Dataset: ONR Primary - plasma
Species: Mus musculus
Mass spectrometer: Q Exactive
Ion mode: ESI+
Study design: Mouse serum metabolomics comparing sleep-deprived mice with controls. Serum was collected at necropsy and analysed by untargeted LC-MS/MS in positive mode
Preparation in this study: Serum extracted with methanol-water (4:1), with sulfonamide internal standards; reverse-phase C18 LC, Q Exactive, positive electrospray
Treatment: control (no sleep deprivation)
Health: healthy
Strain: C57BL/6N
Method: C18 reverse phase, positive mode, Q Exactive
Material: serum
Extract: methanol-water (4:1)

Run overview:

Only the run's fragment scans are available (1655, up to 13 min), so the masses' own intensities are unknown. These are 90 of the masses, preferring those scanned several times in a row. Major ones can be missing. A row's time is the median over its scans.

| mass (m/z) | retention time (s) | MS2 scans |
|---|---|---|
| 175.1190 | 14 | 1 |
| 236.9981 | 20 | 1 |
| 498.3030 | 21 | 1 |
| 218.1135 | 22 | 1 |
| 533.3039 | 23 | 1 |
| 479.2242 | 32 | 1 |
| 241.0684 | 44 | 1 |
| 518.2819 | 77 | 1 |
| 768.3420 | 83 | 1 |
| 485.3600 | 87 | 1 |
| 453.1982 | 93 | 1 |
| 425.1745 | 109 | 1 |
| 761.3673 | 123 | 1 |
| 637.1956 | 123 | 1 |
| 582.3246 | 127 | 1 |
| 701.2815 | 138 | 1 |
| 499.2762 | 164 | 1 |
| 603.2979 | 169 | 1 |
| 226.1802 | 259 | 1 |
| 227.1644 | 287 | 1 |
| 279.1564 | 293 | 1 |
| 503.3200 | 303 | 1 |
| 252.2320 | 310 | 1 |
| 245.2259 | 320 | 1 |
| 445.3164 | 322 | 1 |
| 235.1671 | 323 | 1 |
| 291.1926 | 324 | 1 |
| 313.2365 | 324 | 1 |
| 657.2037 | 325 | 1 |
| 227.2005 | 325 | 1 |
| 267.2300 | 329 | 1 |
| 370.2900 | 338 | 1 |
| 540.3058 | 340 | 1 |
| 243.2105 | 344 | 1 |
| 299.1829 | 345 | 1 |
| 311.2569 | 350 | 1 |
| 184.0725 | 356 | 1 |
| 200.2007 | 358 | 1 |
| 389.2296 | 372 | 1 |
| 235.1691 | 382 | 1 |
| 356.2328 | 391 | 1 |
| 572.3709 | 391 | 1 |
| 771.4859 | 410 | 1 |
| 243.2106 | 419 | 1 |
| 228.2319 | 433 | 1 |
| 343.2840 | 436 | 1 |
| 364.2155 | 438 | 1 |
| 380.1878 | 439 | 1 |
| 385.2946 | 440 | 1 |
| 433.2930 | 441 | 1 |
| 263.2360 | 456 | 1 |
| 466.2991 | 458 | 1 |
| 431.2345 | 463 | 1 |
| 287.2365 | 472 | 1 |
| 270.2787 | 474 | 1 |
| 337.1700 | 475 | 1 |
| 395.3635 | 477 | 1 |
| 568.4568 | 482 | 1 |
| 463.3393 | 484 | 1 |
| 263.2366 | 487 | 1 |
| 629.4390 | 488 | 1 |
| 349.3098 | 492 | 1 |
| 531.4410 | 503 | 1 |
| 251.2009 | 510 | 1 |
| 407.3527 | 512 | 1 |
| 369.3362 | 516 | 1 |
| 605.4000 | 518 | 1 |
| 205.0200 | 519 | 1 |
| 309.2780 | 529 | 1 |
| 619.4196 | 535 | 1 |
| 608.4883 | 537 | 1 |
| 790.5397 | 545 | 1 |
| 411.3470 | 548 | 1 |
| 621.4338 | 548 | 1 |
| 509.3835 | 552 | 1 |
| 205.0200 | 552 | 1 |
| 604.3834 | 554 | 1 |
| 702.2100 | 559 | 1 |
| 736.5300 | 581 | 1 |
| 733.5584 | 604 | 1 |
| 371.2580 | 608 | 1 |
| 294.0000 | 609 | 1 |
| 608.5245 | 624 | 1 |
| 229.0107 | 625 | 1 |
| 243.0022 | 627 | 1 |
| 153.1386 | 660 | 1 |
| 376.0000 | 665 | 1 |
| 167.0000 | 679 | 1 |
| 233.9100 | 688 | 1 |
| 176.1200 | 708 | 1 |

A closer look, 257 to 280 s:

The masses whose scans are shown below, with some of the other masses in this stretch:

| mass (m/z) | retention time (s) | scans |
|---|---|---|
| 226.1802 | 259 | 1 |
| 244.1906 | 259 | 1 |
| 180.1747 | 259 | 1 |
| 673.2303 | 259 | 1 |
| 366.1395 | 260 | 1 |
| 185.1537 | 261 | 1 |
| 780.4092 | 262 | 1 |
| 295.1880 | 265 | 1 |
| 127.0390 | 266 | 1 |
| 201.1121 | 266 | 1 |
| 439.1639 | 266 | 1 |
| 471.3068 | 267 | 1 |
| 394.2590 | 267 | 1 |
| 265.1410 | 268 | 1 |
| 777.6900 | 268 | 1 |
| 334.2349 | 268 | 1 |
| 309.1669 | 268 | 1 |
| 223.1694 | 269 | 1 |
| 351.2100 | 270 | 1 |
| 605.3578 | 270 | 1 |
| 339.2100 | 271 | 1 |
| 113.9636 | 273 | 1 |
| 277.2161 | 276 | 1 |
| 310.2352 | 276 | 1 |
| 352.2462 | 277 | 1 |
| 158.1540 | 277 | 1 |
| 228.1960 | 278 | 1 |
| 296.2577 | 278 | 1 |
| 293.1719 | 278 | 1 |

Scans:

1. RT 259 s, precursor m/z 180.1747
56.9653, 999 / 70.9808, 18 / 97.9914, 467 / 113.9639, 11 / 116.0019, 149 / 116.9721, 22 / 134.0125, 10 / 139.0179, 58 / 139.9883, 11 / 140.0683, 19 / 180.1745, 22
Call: Composition C12H22N+; not identified further. May be an in-source fragment. Much of the strong signal is not assigned to this ion.

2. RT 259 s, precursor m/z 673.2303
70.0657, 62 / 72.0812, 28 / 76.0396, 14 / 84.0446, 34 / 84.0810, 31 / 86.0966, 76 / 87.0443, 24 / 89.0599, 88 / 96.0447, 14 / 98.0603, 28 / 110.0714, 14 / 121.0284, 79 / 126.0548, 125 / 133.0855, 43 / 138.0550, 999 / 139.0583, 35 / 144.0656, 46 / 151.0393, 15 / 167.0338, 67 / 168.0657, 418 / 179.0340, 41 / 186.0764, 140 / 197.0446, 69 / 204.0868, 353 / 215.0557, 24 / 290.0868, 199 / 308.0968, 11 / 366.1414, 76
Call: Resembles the [M+H-H2O]+ spectrum of 6'-SLN (CC(=O)NC1C(O)OC(CO)C(OC2OC(COC3(C(=O)O)CC(O)C(NC(C)=O)C(C(O)C(O)CO)O3)C(O)C(O)C2O)C1O, m/z 657.2349); the precursor differs by +O. That gives C25H41N2O19+. Most simply an extra oxygen (hydroxylated or oxidized form), position undetermined.
Peaks: 84.0446 C4H6NO+ | 96.0447 C5H6NO+ | 98.0603 C5H8NO+ | 121.0284 C7H5O2+ | 126.0548 C6H8NO2+ | 138.0550 C7H8NO2+ | 144.0656 C6H10NO3+ | 151.0393 C8H7O3+ | 167.0338 C8H7O4+ | 168.0657 C8H10NO3+ | 179.0340 C9H7O4+ | 186.0764 C8H12NO4+ | 197.0446 C9H9O5+ | 204.0868 C8H14NO5+ | 215.0557 C9H11O6+ | 290.0868 C11H16NO8+ | 308.0968 C11H18NO9+

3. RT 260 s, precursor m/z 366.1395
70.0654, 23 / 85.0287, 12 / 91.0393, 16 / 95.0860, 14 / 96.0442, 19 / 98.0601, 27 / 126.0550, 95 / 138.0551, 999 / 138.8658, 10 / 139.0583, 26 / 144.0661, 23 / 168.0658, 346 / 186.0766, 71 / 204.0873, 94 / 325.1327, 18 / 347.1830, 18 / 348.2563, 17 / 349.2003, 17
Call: [M+H-H2O]+, C14H25NO11, CC(=O)NC1C(O)OC(CO)C(OC2OC(CO)C(O)C(O)C2O)C1O, Gal.beta.1-4GlcNAc [level 2] Ambiguous: Glycan Lacto-N-biose (CC(=O)NC1C(O)OC(CO)C(O)C1OC1OC(CO)C(O)C(O)C1O) fits too.
Peaks: 126.0550 C6H8NO2+ | 138.0551 C7H8NO2+ | 144.0661 C6H10NO3+ | 168.0658 C8H10NO3+ loss of C6H14O7 | 186.0766 C8H12NO4+ loss of C6H12O6 | 204.0873 C8H14NO5+ loss of C6H10O5

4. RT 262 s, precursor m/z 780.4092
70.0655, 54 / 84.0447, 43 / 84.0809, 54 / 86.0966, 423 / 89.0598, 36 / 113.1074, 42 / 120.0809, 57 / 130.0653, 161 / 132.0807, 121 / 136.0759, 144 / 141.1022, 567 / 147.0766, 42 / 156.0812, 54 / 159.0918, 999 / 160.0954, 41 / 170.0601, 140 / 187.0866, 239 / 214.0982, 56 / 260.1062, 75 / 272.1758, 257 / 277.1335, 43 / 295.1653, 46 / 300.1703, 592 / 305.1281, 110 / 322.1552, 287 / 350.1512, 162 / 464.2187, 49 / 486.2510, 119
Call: Ion C43H54N7O7+, likely [M+H]+ of C43H53N7O7; structure open.
Peaks: 70.0655 C4H8N+ | 84.0447 C4H6NO+ | 84.0809 C5H10N+ | 86.0966 C5H12N+ | 113.1074 C6H13N2+ | 120.0809 C8H10N+ | 130.0653 C9H8N+ | 132.0807 C9H10N+ | 136.0759 C8H10NO+ | 141.1022 C7H13N2O+ | 147.0766 C5H11N2O3+ | 156.0812 C11H10N+ | 159.0918 C10H11N2+ | 170.0601 C11H8NO+ | 187.0866 C11H11N2O+ | 214.0982 C12H12N3O+ | 260.1062 C18H14NO+ | 272.1758 C16H22N3O+ | 277.1335 C18H17N2O+ | 295.1653 C15H23N2O4+ | 300.1703 C17H22N3O2+ | 305.1281 C19H17N2O2+ | 322.1552 C19H20N3O2+ | 486.2510 C28H32N5O3+

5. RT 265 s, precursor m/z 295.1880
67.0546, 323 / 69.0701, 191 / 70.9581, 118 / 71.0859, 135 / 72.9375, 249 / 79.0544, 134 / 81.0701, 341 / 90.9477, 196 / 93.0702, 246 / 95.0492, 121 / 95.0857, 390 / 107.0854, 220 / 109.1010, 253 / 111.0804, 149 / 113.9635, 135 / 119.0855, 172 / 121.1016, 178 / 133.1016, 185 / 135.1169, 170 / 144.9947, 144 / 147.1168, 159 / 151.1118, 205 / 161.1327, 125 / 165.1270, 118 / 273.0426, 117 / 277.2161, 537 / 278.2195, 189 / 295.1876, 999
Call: Tentative composition C15H28NaO4+. This ion alone may not settle the call.
Peaks: 67.0546 C5H7+ | 69.0701 C5H9+ | 71.0859 C5H11+ | 79.0544 C6H7+ | 81.0701 C6H9+ | 93.0702 C7H9+ | 95.0492 C6H7O+ | 95.0857 C7H11+ | 107.0854 C8H11+ | 109.1010 C8H13+ loss of C7H15NaO4 | 111.0804 C7H11O+ loss of C8H17NaO3 | 119.0855 C9H11+ | 121.1016 C9H13+ | 133.1016 C10H13+ | 135.1169 C10H15+ | 147.1168 C11H15+ | 151.1118 C10H15O+ | 161.1327 C12H17+ | 165.1270 C11H17O+ | 295.1876 C15H28NaO4+ precursor

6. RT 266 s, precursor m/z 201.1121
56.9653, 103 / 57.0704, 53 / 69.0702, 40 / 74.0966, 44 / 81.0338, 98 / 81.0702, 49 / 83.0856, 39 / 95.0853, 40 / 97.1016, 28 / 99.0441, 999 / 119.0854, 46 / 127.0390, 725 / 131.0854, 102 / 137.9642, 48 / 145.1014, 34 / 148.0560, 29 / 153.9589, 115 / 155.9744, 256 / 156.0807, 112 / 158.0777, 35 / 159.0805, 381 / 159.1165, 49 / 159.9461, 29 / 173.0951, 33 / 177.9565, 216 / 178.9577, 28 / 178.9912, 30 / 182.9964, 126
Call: Ion C10H17O4+, likely [M+H]+ of C10H16O4; structure open.
Peaks: 57.0704 C4H9+ loss of C6H8O4 | 69.0702 C5H9+ loss of C5H8O4 | 81.0338 C5H5O+ loss of C5H12O3 | 81.0702 C6H9+ loss of C4H8O4 | 99.0441 C5H7O2+ loss of C5H10O2 | 119.0854 C9H11+ | 127.0390 C6H7O3+ loss of C4H10O

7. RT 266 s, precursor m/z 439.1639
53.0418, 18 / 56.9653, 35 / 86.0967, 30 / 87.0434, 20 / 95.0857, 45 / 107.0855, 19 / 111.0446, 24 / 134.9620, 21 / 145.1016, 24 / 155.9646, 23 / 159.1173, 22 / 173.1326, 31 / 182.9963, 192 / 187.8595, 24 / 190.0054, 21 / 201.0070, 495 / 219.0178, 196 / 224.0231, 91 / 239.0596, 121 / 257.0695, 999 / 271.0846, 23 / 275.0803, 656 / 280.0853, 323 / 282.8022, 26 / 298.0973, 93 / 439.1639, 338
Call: Tentative formulas, best first: C19H27N4O6S+, score 0.18.

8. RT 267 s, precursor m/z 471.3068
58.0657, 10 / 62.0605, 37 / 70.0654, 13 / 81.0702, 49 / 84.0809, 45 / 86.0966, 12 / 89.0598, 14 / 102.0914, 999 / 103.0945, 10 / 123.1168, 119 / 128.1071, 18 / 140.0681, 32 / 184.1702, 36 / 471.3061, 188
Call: Tentative composition C24H43N2O7+.
Peaks: 81.0702 C6H9+ | 84.0809 C5H10N+ | 102.0914 C5H12NO+ | 123.1168 C9H15+ | 471.3061 C24H43N2O7+ precursor

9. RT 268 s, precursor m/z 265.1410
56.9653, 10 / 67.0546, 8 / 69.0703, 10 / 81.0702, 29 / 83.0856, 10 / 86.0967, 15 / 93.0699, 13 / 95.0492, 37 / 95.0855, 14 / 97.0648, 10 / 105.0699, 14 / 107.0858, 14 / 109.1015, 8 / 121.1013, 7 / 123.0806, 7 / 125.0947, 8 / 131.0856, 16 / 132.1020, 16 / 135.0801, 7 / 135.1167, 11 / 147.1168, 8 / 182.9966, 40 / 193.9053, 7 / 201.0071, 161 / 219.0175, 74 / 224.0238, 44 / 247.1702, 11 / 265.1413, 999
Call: Tentative composition C13H22NaO4+. This ion alone may not settle the call.

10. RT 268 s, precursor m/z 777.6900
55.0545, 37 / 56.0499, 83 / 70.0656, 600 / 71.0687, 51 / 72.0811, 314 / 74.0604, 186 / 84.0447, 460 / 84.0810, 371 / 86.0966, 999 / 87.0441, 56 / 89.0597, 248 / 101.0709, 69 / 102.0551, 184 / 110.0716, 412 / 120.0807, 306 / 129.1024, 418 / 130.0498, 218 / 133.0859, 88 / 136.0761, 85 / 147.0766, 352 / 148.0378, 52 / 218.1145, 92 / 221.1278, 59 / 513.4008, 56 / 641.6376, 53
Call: Small ions: 147.0766 C5H11N2O3+, 136.0761 C8H10NO+, 133.0859 C6H13O3+, 130.0498 C5H8NO3+, 129.1024 C6H13N2O+, 120.0807 C8H10N+, 110.0716 C5H8N3+, 102.0551 C4H8NO2+, 101.0709 C4H9N2O+, 89.0597 C4H9O2+, 87.0441 C4H7O2+, 86.0966 C5H12N+, 84.0810 C5H10N+, 84.0447 C4H6NO+, 74.0604 C3H8NO+, 72.0811 C4H10N+, 70.0656 C4H8N+, 56.0499 C3H6N+. Possible markers: 120.0807 (phenylalanine immonium), 110.0716 (histidine immonium), 89.0597 (polyethylene glycol unit).

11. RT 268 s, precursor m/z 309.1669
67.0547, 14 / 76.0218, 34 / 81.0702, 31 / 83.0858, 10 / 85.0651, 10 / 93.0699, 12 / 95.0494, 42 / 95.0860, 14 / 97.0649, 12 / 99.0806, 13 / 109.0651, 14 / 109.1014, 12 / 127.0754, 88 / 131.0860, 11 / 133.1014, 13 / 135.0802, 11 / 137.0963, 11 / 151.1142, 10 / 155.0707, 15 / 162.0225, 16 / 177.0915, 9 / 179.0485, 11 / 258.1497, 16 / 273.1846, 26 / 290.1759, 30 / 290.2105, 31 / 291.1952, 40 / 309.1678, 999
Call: Tentative composition C15H26NaO5+.
Peaks: 67.0547 C5H7+ | 81.0702 C6H9+ | 83.0858 C6H11+ | 85.0651 C5H9O+ | 93.0699 C7H9+ | 95.0494 C6H7O+ | 95.0860 C7H11+ | 97.0649 C6H9O+ | 99.0806 C6H11O+ | 109.0651 C7H9O+ | 109.1014 C8H13+ | 127.0754 C7H11O2+ loss of C8H15NaO3 | 131.0860 C10H11+ | 133.1014 C10H13+ | 135.0802 C9H11O+ | 137.0963 C9H13O+ loss of C6H13NaO4 | 155.0707 C8H11O3+ loss of C7H15NaO2 | 309.1678 C15H26NaO5+ precursor

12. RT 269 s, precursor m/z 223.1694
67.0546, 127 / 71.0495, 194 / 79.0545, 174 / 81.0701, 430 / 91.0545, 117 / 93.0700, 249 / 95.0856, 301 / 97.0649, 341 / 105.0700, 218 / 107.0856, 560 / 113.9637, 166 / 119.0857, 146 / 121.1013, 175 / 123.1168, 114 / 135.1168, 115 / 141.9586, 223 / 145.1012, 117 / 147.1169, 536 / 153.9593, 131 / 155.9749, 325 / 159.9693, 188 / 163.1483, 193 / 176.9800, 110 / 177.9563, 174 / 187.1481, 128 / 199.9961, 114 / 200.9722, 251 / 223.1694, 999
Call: Tentative composition C14H23O2+.
Peaks: 67.0546 C5H7+ loss of C9H16O2 | 71.0495 C4H7O+ loss of C10H16O | 79.0545 C6H7+ loss of C8H16O2 | 81.0701 C6H9+ loss of C8H14O2 | 91.0545 C7H7+ loss of C7H16O2 | 93.0700 C7H9+ loss of C7H14O2 | 95.0856 C7H11+ loss of C7H12O2 | 97.0649 C6H9O+ loss of C8H14O | 105.0700 C8H9+ loss of C6H14O2 | 107.0856 C8H11+ loss of C6H12O2 | 119.0857 C9H11+ loss of C5H12O2 | 121.1013 C9H13+ loss of C5H10O2 | 123.1168 C9H15+ loss of C5H8O2 | 135.1168 C10H15+ loss of C4H8O2 | 145.1012 C11H13+ | 147.1169 C11H15+ loss of C3H8O2 | 163.1483 C12H19+ loss of C2H4O2 | 187.1481 C14H19+ loss of 2 H2O | 223.1694 C14H23O2+ precursor

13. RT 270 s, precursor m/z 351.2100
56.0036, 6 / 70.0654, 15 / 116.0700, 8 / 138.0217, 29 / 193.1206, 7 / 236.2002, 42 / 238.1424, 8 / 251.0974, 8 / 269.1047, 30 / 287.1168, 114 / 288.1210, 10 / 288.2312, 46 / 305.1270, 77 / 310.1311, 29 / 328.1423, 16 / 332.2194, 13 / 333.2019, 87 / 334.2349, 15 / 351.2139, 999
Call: Small ions: 116.0700 C5H10NO2+, 70.0654 C4H8N+.

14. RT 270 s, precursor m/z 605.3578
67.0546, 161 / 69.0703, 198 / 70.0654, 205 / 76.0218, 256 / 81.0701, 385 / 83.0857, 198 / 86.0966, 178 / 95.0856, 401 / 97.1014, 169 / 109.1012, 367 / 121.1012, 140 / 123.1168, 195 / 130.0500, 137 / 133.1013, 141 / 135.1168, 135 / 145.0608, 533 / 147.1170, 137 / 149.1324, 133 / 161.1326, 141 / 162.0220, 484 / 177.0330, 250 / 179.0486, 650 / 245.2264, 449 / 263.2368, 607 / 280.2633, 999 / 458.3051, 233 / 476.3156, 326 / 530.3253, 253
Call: Mass differences fit C2H5NO2 to 530.3253, C5H7NO3 to 476.3156. Small ions: 161.1326 C12H17+, 149.1324 C11H17+, 147.1170 C11H15+, 145.0608 C5H9N2O3+, 135.1168 C10H15+, 133.1013 C10H13+, 130.0500 C5H8NO3+, 123.1168 C9H15+, 121.1012 C9H13+, 109.1012 C8H13+, 97.1014 C7H13+, 95.0856 C7H11+, 86.0966 C5H12N+, 83.0857 C6H11+, 81.0701 C6H9+, 70.0654 C4H8N+, 69.0703 C5H9+, 67.0546 C5H7+. Possible markers: 86.0966 (leucine or isoleucine immonium), 70.0654 (proline immonium). Tentative formulas, best first: C36H49N2O6+, score 0.33.

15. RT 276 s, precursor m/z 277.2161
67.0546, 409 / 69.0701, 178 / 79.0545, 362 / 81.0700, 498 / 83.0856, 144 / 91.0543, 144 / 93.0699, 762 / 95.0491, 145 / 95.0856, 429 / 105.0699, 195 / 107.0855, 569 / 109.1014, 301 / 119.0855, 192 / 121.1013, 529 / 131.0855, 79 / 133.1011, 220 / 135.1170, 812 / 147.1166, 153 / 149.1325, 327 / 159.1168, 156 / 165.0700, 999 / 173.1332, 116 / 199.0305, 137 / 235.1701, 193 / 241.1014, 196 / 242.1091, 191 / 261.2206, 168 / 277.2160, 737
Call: Composition C18H29O2+; not identified further.
Peaks: 67.0546 C5H7+ | 69.0701 C5H9+ | 79.0545 C6H7+ loss of C12H22O2 | 81.0700 C6H9+ loss of C12H20O2 | 83.0856 C6H11+ loss of C12H18O2 | 91.0543 C7H7+ loss of C11H22O2 | 93.0699 C7H9+ loss of C11H20O2 | 95.0491 C6H7O+ loss of C12H22O | 95.0856 C7H11+ loss of C11H18O2 | 105.0699 C8H9+ loss of C10H20O2 | 107.0855 C8H11+ loss of C10H18O2 | 109.1014 C8H13+ loss of C10H16O2 | 119.0855 C9H11+ loss of C9H18O2 | 121.1013 C9H13+ loss of C9H16O2 | 131.0855 C10H11+ loss of C8H18O2 | 133.1011 C10H13+ loss of C8H16O2 | 135.1170 C10H15+ loss of C8H14O2 | 147.1166 C11H15+ loss of C7H14O2 | 149.1325 C11H17+ loss of C7H12O2 | 159.1168 C12H15+ loss of C6H14O2 | 173.1332 C13H17+ loss of C5H12O2 | 235.1701 C15H23O2+ loss of C3H6 | 277.2160 C18H29O2+ precursor

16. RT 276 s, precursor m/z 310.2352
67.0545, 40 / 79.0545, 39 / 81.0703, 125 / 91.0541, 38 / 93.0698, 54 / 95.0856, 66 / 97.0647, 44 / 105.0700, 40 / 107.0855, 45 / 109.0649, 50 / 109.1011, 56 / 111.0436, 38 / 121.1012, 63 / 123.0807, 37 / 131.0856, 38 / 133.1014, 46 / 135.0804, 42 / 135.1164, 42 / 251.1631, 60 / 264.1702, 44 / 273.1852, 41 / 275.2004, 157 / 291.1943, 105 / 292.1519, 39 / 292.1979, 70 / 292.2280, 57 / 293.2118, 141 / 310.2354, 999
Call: Mass differences fit C3H9N to 251.1631. Small ions: 109.1011 C8H13+, 109.0649 C7H9O+, 107.0855 C8H11+, 105.0700 C8H9+, 97.0647 C6H9O+, 95.0856 C7H11+, 93.0698 C7H9+, 91.0541 C7H7+, 81.0703 C6H9+, 79.0545 C6H7+, 67.0545 C5H7+. Possible markers: 91.0541 (benzyl or tropylium).

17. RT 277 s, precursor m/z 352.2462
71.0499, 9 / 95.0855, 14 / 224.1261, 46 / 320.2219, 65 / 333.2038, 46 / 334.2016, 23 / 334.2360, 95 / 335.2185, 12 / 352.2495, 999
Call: Mass differences fit H2O to 334.2360. Small ions: 95.0855 C7H11+.

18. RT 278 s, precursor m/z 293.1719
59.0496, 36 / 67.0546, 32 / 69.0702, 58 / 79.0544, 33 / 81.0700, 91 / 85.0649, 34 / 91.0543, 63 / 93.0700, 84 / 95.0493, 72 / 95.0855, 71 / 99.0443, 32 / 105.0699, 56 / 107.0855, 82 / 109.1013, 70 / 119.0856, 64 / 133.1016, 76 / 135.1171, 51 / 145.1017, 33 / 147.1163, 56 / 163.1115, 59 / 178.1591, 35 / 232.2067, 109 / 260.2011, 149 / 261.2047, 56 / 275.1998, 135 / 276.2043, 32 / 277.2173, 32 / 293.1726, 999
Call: Tentative composition C15H26NaO4+. A better scan would help confirm this.
Peaks: 59.0496 C3H7O+ | 67.0546 C5H7+ | 69.0702 C5H9+ | 79.0544 C6H7+ | 81.0700 C6H9+ | 85.0649 C5H9O+ | 91.0543 C7H7+ | 93.0700 C7H9+ | 95.0493 C6H7O+ loss of C9H19NaO3 | 95.0855 C7H11+ loss of C8H15NaO4 | 99.0443 C5H7O2+ loss of C10H19NaO2 | 105.0699 C8H9+ | 107.0855 C8H11+ loss of C7H15NaO4 | 109.1013 C8H13+ loss of C7H13NaO4 | 119.0856 C9H11+ | 133.1016 C10H13+ | 135.1171 C10H15+ loss of C5H11NaO4 | 145.1017 C11H13+ | 147.1163 C11H15+ | 163.1115 C11H15O+ | 293.1726 C15H26NaO4+ precursor

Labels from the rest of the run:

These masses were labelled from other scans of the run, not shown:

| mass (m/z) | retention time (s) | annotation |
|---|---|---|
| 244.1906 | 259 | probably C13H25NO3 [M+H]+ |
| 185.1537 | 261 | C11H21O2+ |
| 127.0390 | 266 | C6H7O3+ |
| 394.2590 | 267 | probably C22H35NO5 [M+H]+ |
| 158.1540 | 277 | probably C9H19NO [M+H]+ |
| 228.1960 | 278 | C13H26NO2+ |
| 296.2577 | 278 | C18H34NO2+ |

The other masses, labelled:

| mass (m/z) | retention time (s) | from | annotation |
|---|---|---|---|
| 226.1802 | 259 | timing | probably [M+H-H2O]+ of the molecule that gives 244.1906 (C13H25NO3) |
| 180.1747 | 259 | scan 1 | probably C12H22N+ (the spectrum may be mixed) |
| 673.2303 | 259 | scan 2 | C25H41N2O19+ |
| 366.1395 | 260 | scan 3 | putatively Gal.beta.1-4GlcNAc or an isomer, C14H25NO11 [M+H-H2O]+ |
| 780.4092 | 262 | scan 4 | probably C43H53N7O7 [M+H]+ |
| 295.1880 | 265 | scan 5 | tentatively C15H28NaO4+ |
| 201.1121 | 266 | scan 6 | probably C10H16O4 [M+H]+ |
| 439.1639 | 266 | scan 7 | unknown |
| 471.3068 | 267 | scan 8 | tentatively C24H43N2O7+ |
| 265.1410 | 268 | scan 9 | tentatively C13H22NaO4+ |
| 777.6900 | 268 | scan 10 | unknown |
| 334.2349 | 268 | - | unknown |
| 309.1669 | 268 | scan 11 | tentatively C15H26NaO5+ |
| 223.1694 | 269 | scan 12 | tentatively C14H23O2+ |
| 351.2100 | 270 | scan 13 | unknown |
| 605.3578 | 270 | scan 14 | unknown |
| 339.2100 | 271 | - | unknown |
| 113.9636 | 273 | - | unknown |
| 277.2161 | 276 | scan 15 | C18H29O2+ |
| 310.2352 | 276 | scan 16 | unknown |
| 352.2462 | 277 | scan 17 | unknown |
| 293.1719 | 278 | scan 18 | tentatively C15H26NaO4+ |

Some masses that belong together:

- At 259 s, 2 masses probably come from one molecule, C13H25NO3: 244.1906 [M+H]+ and 226.1802 [M+H-H2O]+.